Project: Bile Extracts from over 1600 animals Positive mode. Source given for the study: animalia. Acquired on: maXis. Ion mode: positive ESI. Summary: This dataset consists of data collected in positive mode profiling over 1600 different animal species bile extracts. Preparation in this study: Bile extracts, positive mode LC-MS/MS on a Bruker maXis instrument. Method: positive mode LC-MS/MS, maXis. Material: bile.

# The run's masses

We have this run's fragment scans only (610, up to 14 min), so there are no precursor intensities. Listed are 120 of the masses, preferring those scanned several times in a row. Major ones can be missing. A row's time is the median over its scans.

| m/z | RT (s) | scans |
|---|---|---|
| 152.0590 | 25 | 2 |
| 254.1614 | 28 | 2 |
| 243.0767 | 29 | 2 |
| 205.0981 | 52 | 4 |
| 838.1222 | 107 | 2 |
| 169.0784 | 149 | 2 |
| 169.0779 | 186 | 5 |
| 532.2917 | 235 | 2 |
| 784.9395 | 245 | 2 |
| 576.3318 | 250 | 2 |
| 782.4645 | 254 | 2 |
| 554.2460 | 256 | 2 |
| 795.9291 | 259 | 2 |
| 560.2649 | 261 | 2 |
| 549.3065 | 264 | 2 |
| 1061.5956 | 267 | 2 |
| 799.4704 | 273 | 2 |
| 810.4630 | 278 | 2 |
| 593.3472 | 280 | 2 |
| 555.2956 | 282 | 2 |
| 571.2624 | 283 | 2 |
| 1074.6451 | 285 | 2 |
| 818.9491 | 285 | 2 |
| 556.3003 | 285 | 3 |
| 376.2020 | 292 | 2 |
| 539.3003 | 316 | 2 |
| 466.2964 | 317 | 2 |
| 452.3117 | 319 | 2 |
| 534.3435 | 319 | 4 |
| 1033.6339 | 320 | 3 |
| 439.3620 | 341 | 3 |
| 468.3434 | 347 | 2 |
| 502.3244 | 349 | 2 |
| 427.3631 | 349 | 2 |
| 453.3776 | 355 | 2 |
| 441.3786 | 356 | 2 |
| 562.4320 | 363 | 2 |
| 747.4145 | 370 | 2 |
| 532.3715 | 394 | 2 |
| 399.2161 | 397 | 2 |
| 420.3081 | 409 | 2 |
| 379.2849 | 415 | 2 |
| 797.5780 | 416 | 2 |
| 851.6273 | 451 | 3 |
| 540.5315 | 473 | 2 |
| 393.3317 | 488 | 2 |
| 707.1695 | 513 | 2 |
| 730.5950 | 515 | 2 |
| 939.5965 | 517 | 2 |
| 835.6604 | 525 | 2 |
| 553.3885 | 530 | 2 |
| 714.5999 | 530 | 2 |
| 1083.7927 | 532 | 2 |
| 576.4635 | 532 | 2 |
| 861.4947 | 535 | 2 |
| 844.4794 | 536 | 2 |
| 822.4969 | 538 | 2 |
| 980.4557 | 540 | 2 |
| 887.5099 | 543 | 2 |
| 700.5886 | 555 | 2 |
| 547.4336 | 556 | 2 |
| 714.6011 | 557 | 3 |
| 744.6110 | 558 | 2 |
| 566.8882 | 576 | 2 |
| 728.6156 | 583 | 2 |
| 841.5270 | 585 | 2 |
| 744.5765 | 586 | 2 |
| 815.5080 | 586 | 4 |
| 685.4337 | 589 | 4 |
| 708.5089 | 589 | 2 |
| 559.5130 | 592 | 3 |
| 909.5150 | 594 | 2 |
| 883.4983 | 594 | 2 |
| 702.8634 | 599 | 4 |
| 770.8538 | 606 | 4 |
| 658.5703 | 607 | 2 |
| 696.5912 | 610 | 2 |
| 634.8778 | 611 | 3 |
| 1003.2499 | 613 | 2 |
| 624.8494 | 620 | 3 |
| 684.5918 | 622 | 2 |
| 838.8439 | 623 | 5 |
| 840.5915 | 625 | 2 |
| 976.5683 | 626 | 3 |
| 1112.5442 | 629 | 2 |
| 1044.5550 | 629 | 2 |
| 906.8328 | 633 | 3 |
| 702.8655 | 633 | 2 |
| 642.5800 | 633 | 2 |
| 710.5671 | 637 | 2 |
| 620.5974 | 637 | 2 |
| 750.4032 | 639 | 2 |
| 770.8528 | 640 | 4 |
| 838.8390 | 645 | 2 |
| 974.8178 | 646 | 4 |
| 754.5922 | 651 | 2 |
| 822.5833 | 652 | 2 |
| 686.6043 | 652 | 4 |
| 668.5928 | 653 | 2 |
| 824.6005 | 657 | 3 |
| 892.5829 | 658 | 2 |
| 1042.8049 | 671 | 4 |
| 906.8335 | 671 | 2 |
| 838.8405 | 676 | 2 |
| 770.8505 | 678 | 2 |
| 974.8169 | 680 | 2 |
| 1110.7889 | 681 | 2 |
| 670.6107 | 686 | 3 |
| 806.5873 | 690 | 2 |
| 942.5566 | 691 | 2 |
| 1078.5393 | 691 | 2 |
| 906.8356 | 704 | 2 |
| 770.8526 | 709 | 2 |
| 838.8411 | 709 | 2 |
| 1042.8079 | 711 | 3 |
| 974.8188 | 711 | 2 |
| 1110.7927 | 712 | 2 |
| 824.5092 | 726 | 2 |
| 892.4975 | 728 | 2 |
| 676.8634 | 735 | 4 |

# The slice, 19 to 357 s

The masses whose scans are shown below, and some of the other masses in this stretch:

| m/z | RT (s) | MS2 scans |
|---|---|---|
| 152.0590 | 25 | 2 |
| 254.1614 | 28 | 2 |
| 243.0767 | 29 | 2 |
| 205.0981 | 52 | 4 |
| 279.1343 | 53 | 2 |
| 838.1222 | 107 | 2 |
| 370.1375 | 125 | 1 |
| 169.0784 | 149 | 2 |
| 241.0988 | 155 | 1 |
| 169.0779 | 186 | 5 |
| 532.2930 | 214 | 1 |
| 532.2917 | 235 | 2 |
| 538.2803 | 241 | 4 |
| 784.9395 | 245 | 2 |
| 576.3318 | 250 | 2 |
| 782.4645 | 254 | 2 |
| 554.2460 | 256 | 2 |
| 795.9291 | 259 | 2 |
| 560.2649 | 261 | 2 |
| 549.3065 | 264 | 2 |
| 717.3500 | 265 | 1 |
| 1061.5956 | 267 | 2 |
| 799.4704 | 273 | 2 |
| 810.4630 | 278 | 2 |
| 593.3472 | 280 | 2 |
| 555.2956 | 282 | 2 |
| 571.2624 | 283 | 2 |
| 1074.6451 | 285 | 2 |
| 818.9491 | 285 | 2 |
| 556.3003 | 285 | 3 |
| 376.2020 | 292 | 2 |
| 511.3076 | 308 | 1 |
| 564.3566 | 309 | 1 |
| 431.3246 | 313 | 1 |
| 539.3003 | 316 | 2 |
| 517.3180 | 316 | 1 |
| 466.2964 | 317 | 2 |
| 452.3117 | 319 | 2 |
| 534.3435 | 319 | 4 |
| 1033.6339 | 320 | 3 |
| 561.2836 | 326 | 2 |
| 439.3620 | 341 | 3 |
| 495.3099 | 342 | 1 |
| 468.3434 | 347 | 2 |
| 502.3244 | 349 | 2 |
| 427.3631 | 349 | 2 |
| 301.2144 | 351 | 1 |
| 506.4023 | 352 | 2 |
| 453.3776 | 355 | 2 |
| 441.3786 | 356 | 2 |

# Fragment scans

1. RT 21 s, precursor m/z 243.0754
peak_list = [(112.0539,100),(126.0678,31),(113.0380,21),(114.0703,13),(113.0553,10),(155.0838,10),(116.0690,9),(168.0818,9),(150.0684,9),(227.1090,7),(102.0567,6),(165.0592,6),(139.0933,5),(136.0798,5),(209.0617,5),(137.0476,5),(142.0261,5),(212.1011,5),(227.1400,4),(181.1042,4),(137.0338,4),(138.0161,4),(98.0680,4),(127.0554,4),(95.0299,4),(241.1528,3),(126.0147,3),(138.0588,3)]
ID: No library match. Formula candidates: C13H11N2O3+, score 0.67. Top candidate: [M+H]+ of C13H10N2O3. Under C13H11N2O3+: fragment formulas: 168.0818 C12H10N+, 113.0380 C9H5+.

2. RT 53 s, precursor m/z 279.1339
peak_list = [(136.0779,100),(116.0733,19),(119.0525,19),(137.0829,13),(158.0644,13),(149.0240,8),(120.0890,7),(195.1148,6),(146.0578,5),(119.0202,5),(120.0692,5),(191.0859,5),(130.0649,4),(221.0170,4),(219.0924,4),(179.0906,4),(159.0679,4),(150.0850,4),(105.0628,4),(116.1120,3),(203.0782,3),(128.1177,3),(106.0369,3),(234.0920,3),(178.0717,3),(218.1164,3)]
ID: Likely formula C14H18N2O4 ([M+H]+, ion C14H19N2O4+). (p = 0.94).
Peak formulas, by exact mass: 130.0649 C9H8N+; 136.0779 C8H10NO+; 149.0240 C8H5O3+; 195.1148 C10H15N2O2+

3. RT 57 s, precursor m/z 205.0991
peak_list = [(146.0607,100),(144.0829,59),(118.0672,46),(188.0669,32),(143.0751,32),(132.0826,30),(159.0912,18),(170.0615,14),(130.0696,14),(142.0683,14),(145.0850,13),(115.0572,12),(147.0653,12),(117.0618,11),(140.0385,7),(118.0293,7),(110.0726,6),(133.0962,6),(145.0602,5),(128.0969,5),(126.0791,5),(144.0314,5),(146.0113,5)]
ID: C11H12N2O2, seen as [M+H]+. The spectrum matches Tryptophan, NC(Cc1c[nH]c2ccccc12)C(=O)O (MSI level 2).
Peak formulas, by exact mass: 118.0672 C8H8N+ (piece *c1c[nH]c2ccccc12); 132.0826 C9H10N+ (piece *Cc1c[nH]c2ccccc12); 144.0829 C10H10N+; 146.0607 C9H8NO+; 159.0912 C10H11N2+ tryptophan immonium; 170.0615 C11H8NO+

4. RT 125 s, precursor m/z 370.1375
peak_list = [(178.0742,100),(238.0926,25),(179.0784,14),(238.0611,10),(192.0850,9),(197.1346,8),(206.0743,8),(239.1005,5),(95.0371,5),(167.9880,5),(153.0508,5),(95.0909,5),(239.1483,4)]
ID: Likely formula C14H19N5O7 ([M+H]+, ion C14H20N5O7+). (p = 0.96).
Peak formulas, by exact mass: 153.0508 C3H9N2O5+; 206.0743 C13H8N3+; 238.0611 C13H8N3O2+; 239.1005 C6H15N4O6+; 239.1483 C11H19N4O2+

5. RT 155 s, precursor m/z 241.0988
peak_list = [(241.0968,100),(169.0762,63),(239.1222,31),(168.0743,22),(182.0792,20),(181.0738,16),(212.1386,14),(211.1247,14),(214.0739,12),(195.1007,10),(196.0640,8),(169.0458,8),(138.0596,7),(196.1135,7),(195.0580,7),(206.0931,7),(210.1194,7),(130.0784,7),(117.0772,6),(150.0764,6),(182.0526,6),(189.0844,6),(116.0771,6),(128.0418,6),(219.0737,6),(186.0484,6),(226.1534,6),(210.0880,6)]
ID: Ion formula probably C14H13N2O2+. This scan alone may not settle the call.

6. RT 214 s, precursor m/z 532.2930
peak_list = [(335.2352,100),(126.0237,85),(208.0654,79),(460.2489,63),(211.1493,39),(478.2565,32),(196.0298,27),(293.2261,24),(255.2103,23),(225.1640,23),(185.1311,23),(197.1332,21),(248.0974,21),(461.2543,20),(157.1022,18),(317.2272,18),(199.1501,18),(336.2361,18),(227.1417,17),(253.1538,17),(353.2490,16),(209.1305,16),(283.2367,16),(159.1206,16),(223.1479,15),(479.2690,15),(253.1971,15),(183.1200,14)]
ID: Likely formula C26H45NO8S ([M+H]+, ion C26H46NO8S+). (p = 0.94). Class: Steroids and steroid derivatives.
Peak formulas, by exact mass: 126.0237 C2H8NO3S+; 157.1022 C12H13+; 159.1206 C9H19S+; 183.1200 C11H19S+; 185.1311 C14H17+; 196.0298 C5H10NO5S+; 197.1332 C15H17+; 208.0654 C7H14NO4S+; 211.1493 C16H19+; 223.1479 C17H19+; 225.1640 C17H21+; 227.1417 C16H19O+; 248.0974 C10H18NO4S+; 255.2103 C19H27+; 335.2352 C24H31O+; 460.2489 C26H38NO4S+; 479.2690 C23H43O8S+

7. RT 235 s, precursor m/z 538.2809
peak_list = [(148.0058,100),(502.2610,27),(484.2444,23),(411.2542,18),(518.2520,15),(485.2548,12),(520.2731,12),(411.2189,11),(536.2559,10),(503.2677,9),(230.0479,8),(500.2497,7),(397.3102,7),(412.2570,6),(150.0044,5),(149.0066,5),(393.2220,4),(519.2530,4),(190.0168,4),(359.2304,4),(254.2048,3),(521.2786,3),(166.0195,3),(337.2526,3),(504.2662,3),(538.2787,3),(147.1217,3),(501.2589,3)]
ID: Likely formula C26H45NO7S ([M+Na]+, ion C26H45NNaO7S+). (p = 0.97).
Peak formulas, by exact mass: 150.0044 C3H4NO6+; 520.2731 C26H43NNaO6S+; 538.2787 precursor
Ranked candidates for C26H45NO7S [M+Na]+: CC(C(O)CC(=O)NCCS(=O)(=O)O)C1CCC2C3C(O)CC4CC(O)CCC4(C)C3CCC12C (in silico): 0.10; CC(CCC(=O)NCCS(=O)(=O)O)C1C(O)CC2C3C(O)CC4CC(O)CCC4(C)C3CCC21C: 0.07; other: 0.83

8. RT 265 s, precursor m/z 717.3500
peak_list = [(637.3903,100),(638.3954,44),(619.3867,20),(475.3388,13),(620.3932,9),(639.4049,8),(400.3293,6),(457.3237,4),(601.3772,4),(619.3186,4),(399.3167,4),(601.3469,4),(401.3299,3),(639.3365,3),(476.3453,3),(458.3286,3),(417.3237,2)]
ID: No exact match. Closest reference: a known compound, CC(CCCC(C)(O)COS(=O)(=O)O)C1CCC2C3C(O)CC4CC(O)CCC4(C)C3CC(O)C12C ([M+Na]+ 555.2962), shifted by +162.0528 (+C6H10O5). So [M+Na]+ of C33H58O13S. The formula is firmer than the structure.
Peak formulas, by exact mass: 401.3299 C23H45O5+; 637.3903 C33H58NaO10+

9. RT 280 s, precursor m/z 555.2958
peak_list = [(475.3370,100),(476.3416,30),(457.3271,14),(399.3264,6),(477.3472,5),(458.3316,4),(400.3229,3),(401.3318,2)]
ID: Composition C27H48NaO8S+; not identified further. (p = 1.00).
Peak formulas, by exact mass: 457.3271 C27H46NaO4+; 475.3370 C27H48NaO5+

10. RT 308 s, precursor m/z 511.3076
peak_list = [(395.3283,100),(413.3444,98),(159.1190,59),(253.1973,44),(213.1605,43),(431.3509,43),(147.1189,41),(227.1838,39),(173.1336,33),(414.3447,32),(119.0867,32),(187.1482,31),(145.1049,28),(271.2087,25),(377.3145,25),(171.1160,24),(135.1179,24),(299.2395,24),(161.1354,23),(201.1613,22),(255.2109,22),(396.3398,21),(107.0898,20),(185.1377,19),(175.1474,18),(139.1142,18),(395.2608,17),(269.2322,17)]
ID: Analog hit: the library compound | CC(CCC(CCO)OS(=O)(=O)O)C1CCC2C3C(O)CC4CC(O)CCC4(C)C3CC(O)C12C | [M+H-2H2O]+ | delta +28.0313 | +C2H4. Ion formula C28H47O6S+. The link is tentative.
Peak formulas, by exact mass: 119.0867 C9H11+; 135.1179 C10H15+; 145.1049 C8H17S+; 161.1354 C9H21S+; 171.1160 C13H15+; 173.1336 C13H17+; 175.1474 C13H19+; 185.1377 C11H21S+; 187.1482 C14H19+; 227.1838 C14H27S+; 255.2109 C19H27+; 413.3444 C28H45O2+; 431.3509 C28H47O3+

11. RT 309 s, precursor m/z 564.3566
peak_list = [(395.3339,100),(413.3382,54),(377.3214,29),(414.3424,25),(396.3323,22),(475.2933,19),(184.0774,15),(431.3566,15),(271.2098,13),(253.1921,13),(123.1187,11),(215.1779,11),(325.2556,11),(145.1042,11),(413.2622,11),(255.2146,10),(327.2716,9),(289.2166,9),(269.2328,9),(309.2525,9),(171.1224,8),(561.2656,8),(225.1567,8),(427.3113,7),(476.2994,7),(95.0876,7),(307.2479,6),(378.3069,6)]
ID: Composition C28H54NO8S+; not identified further. (p = 0.94).
Peak formulas, by exact mass: 95.0876 C7H11+; 123.1187 C9H15+; 145.1042 C8H17S+; 171.1224 C10H19S+; 184.0774 C12H10NO+; 215.1779 C16H23+; 269.2328 C17H33S+; 289.2166 C19H29O2+; 325.2556 C20H37OS+; 327.2716 C20H39OS+; 377.3214 C25H45S+; 378.3069 C20H44NO3S+; 395.3339 C25H47OS+; 396.3323 C24H46NOS+; 431.3566 C25H51O3S+; 475.2933 C28H43O4S+

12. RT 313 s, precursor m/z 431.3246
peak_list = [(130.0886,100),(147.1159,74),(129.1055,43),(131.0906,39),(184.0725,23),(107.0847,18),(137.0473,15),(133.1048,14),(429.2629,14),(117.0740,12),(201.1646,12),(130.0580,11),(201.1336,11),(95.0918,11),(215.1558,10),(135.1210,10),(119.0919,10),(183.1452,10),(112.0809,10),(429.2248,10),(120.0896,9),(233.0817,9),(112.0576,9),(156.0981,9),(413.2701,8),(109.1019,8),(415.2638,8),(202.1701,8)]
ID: Ion formula probably C26H43N2O3+. (p = 0.80).
Peak formulas, by exact mass: 107.0847 C8H11+; 109.1019 C8H13+; 130.0886 C6H12NO2+; 147.1159 C11H15+; 201.1646 C15H21+; 215.1558 C14H19N2+

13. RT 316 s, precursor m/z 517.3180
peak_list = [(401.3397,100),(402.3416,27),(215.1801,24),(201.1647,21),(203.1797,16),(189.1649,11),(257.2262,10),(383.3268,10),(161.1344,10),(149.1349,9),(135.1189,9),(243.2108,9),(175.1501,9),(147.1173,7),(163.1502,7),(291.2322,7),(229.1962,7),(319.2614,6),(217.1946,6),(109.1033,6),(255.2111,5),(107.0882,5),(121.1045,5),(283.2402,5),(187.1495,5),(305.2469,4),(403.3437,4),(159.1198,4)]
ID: Level 3: related to the [M+H-H2O]+ ion of CARP toxin, CC(CCCC(CO)COS(=O)(=O)O)C1CCC2C3C(O)CC4CC(O)CCC4(C)C3CC(O)C12C, with +H2 (+2.0157 Da). That gives C27H49O7S+. Probably two more hydrogens (a reduced form); the site is not known. The link is tentative.
Peak formulas, by exact mass: 109.1033 C8H13+; 135.1189 C10H15+; 147.1173 C11H15+; 149.1349 C11H17+; 159.1198 C9H19S+; 161.1344 C12H17+; 163.1502 C12H19+; 187.1495 C14H19+; 189.1649 C14H21+; 201.1647 C15H21+; 203.1797 C15H23+; 215.1801 C16H23+; 217.1946 C16H25+; 229.1962 C17H25+; 243.2108 C18H27+; 255.2111 C19H27+; 257.2262 C19H29+; 291.2322 C19H31O2+; 305.2469 C20H33O2+

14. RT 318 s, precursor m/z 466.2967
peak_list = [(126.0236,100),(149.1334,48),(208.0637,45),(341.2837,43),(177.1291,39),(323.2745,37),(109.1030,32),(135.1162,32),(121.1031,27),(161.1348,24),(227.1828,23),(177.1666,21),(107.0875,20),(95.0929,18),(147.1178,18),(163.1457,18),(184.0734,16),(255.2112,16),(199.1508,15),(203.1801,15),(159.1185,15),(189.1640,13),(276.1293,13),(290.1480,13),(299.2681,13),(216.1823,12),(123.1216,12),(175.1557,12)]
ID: Composition C26H44NO4S+; not identified further. (p = 1.00).
Peak formulas, by exact mass: 107.0875 C8H11+; 109.1030 C8H13+; 121.1031 C9H13+; 126.0236 C2H8NO3S+; 135.1162 C10H15+; 147.1178 C11H15+; 149.1334 C11H17+; 159.1185 C12H15+; 177.1291 C12H17O+; 189.1640 C14H21+; 203.1801 C15H23+; 208.0637 C7H14NO4S+; 255.2112 C19H27+; 276.1293 C12H22NO4S+; 341.2837 C24H37O+

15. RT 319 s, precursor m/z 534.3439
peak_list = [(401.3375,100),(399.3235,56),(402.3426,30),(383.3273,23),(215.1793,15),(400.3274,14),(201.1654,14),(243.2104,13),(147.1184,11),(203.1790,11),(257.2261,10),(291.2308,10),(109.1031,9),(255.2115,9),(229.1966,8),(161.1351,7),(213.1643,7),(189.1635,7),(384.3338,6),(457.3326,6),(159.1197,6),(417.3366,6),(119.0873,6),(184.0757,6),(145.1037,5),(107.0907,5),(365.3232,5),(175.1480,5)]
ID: Composition C27H52NO7S+; not identified further. (p = 1.00).
Peak formulas, by exact mass: 109.1031 C8H13+; 119.0873 C9H11+; 145.1037 C8H17S+; 147.1184 C11H15+; 159.1197 C9H19S+; 161.1351 C9H21S+; 175.1480 C13H19+; 184.0757 C12H10NO+; 189.1635 C14H21+; 201.1654 C15H21+; 203.1790 C15H23+; 213.1643 C16H21+; 215.1793 C16H23+; 243.2104 C18H27+; 255.2115 C19H27+; 257.2261 C19H29+; 291.2308 C19H31O2+; 365.3232 C24H45S+; 384.3338 C23H46NOS+; 417.3366 C24H49O3S+; 457.3326 C26H49O4S+

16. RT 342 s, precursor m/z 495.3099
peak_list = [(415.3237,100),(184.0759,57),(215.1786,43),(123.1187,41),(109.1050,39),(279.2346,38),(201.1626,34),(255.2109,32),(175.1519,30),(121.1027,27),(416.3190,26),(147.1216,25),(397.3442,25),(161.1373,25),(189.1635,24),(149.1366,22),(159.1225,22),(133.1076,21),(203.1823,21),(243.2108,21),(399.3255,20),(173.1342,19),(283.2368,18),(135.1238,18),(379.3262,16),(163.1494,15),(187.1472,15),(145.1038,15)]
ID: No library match. No confident formula. By mass alone: 163.1494 C12H19+, 123.1187 C9H15+, 121.1027 C9H13+.

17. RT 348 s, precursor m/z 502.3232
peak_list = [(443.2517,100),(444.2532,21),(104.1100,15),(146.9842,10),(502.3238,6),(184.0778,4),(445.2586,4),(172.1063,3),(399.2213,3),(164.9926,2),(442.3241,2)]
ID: [M+Na]+ of C24H50NO6P. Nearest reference: LPC O-16:1; the fit is partial. The chain is known only by its carbons and double bonds.
Peak formulas, by exact mass: 443.2517 C21H41NaO6P+; 502.3238 precursor

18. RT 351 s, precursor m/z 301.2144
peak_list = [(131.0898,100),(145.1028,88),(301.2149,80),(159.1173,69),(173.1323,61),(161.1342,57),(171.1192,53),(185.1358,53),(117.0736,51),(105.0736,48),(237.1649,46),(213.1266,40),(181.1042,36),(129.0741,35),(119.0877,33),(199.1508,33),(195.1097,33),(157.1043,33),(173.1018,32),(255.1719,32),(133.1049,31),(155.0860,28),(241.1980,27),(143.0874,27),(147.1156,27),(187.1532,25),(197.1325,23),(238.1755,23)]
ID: Composition C20H29O2+; not identified further.

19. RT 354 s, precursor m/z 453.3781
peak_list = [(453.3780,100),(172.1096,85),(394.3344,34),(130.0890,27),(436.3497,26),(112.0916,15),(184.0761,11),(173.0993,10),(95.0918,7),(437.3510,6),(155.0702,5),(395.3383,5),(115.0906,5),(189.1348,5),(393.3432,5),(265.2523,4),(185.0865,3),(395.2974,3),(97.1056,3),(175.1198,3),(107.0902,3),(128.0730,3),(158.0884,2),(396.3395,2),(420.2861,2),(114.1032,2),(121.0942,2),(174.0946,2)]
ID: Likely formula C25H48N4O3 ([M+H]+, ion C25H49N4O3+). (p = 0.93).
Peak formulas, by exact mass: 155.0702 C8H11O3+; 172.1096 C7H14N3O2+; 184.0761 C12H10NO+; 189.1348 C7H17N4O2+; 265.2523 C18H33O+; 394.3344 C24H44NO3+; 436.3497 C25H46N3O3+; 453.3780 precursor

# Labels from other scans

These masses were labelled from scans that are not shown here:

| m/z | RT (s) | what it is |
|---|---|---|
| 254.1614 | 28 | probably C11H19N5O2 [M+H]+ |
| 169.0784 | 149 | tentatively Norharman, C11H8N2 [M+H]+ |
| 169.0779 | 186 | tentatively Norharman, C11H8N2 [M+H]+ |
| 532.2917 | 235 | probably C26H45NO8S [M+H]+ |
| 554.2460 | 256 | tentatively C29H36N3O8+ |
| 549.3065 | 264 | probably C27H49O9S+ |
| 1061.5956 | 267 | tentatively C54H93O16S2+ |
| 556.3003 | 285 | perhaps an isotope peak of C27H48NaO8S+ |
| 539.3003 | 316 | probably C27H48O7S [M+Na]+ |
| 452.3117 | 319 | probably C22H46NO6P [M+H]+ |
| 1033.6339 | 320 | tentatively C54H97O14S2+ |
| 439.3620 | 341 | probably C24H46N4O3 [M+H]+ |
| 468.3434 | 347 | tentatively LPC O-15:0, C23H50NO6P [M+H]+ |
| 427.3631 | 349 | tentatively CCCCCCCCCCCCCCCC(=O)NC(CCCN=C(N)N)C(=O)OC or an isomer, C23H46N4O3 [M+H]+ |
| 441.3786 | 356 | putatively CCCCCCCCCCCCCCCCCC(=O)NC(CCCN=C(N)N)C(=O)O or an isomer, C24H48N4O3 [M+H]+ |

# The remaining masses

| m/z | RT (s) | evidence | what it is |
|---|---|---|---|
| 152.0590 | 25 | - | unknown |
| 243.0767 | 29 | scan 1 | unknown |
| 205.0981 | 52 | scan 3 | putatively Tryptophan, C11H12N2O2 [M+H]+ |
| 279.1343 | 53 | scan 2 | probably C14H18N2O4 [M+H]+ |
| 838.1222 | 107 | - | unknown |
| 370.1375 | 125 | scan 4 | probably C14H19N5O7 [M+H]+ |
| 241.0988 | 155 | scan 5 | tentatively C14H13N2O2+ |
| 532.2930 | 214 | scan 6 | probably C26H45NO8S [M+H]+ |
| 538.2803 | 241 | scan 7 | probably C26H45NO7S [M+Na]+ |
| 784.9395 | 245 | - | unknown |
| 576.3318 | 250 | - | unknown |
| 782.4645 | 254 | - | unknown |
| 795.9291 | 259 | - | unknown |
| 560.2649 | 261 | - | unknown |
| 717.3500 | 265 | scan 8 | probably C33H58O13S [M+Na]+ |
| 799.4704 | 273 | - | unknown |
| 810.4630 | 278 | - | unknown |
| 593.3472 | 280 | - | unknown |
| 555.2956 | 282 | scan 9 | C27H48NaO8S+ |
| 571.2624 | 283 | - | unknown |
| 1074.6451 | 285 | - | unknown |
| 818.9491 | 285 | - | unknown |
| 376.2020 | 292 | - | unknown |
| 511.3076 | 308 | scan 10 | C28H47O6S+ |
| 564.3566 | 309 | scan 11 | C28H54NO8S+ |
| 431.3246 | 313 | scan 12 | tentatively C26H43N2O3+ |
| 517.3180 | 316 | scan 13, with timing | probably [M+H]+ of the molecule that gives 539.3003 (C27H48O7S) |
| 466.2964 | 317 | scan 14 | C26H44NO4S+ |
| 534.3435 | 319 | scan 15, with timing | probably [M+NH4]+ of the molecule that gives 539.3003 (C27H48O7S) |
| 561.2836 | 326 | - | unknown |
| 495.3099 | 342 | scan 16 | unknown |
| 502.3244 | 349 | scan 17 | tentatively LPC O-16:1 or an isomer, C24H50NO6P [M+Na]+ |
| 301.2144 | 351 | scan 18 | probably C20H29O2+ |
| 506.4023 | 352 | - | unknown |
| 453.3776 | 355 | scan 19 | probably C25H48N4O3 [M+H]+ |

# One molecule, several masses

- At 316 s, 3 masses probably come from one molecule, C27H48O7S: 539.3003 [M+Na]+, 517.3180 [M+H]+ and 534.3435 [M+NH4]+.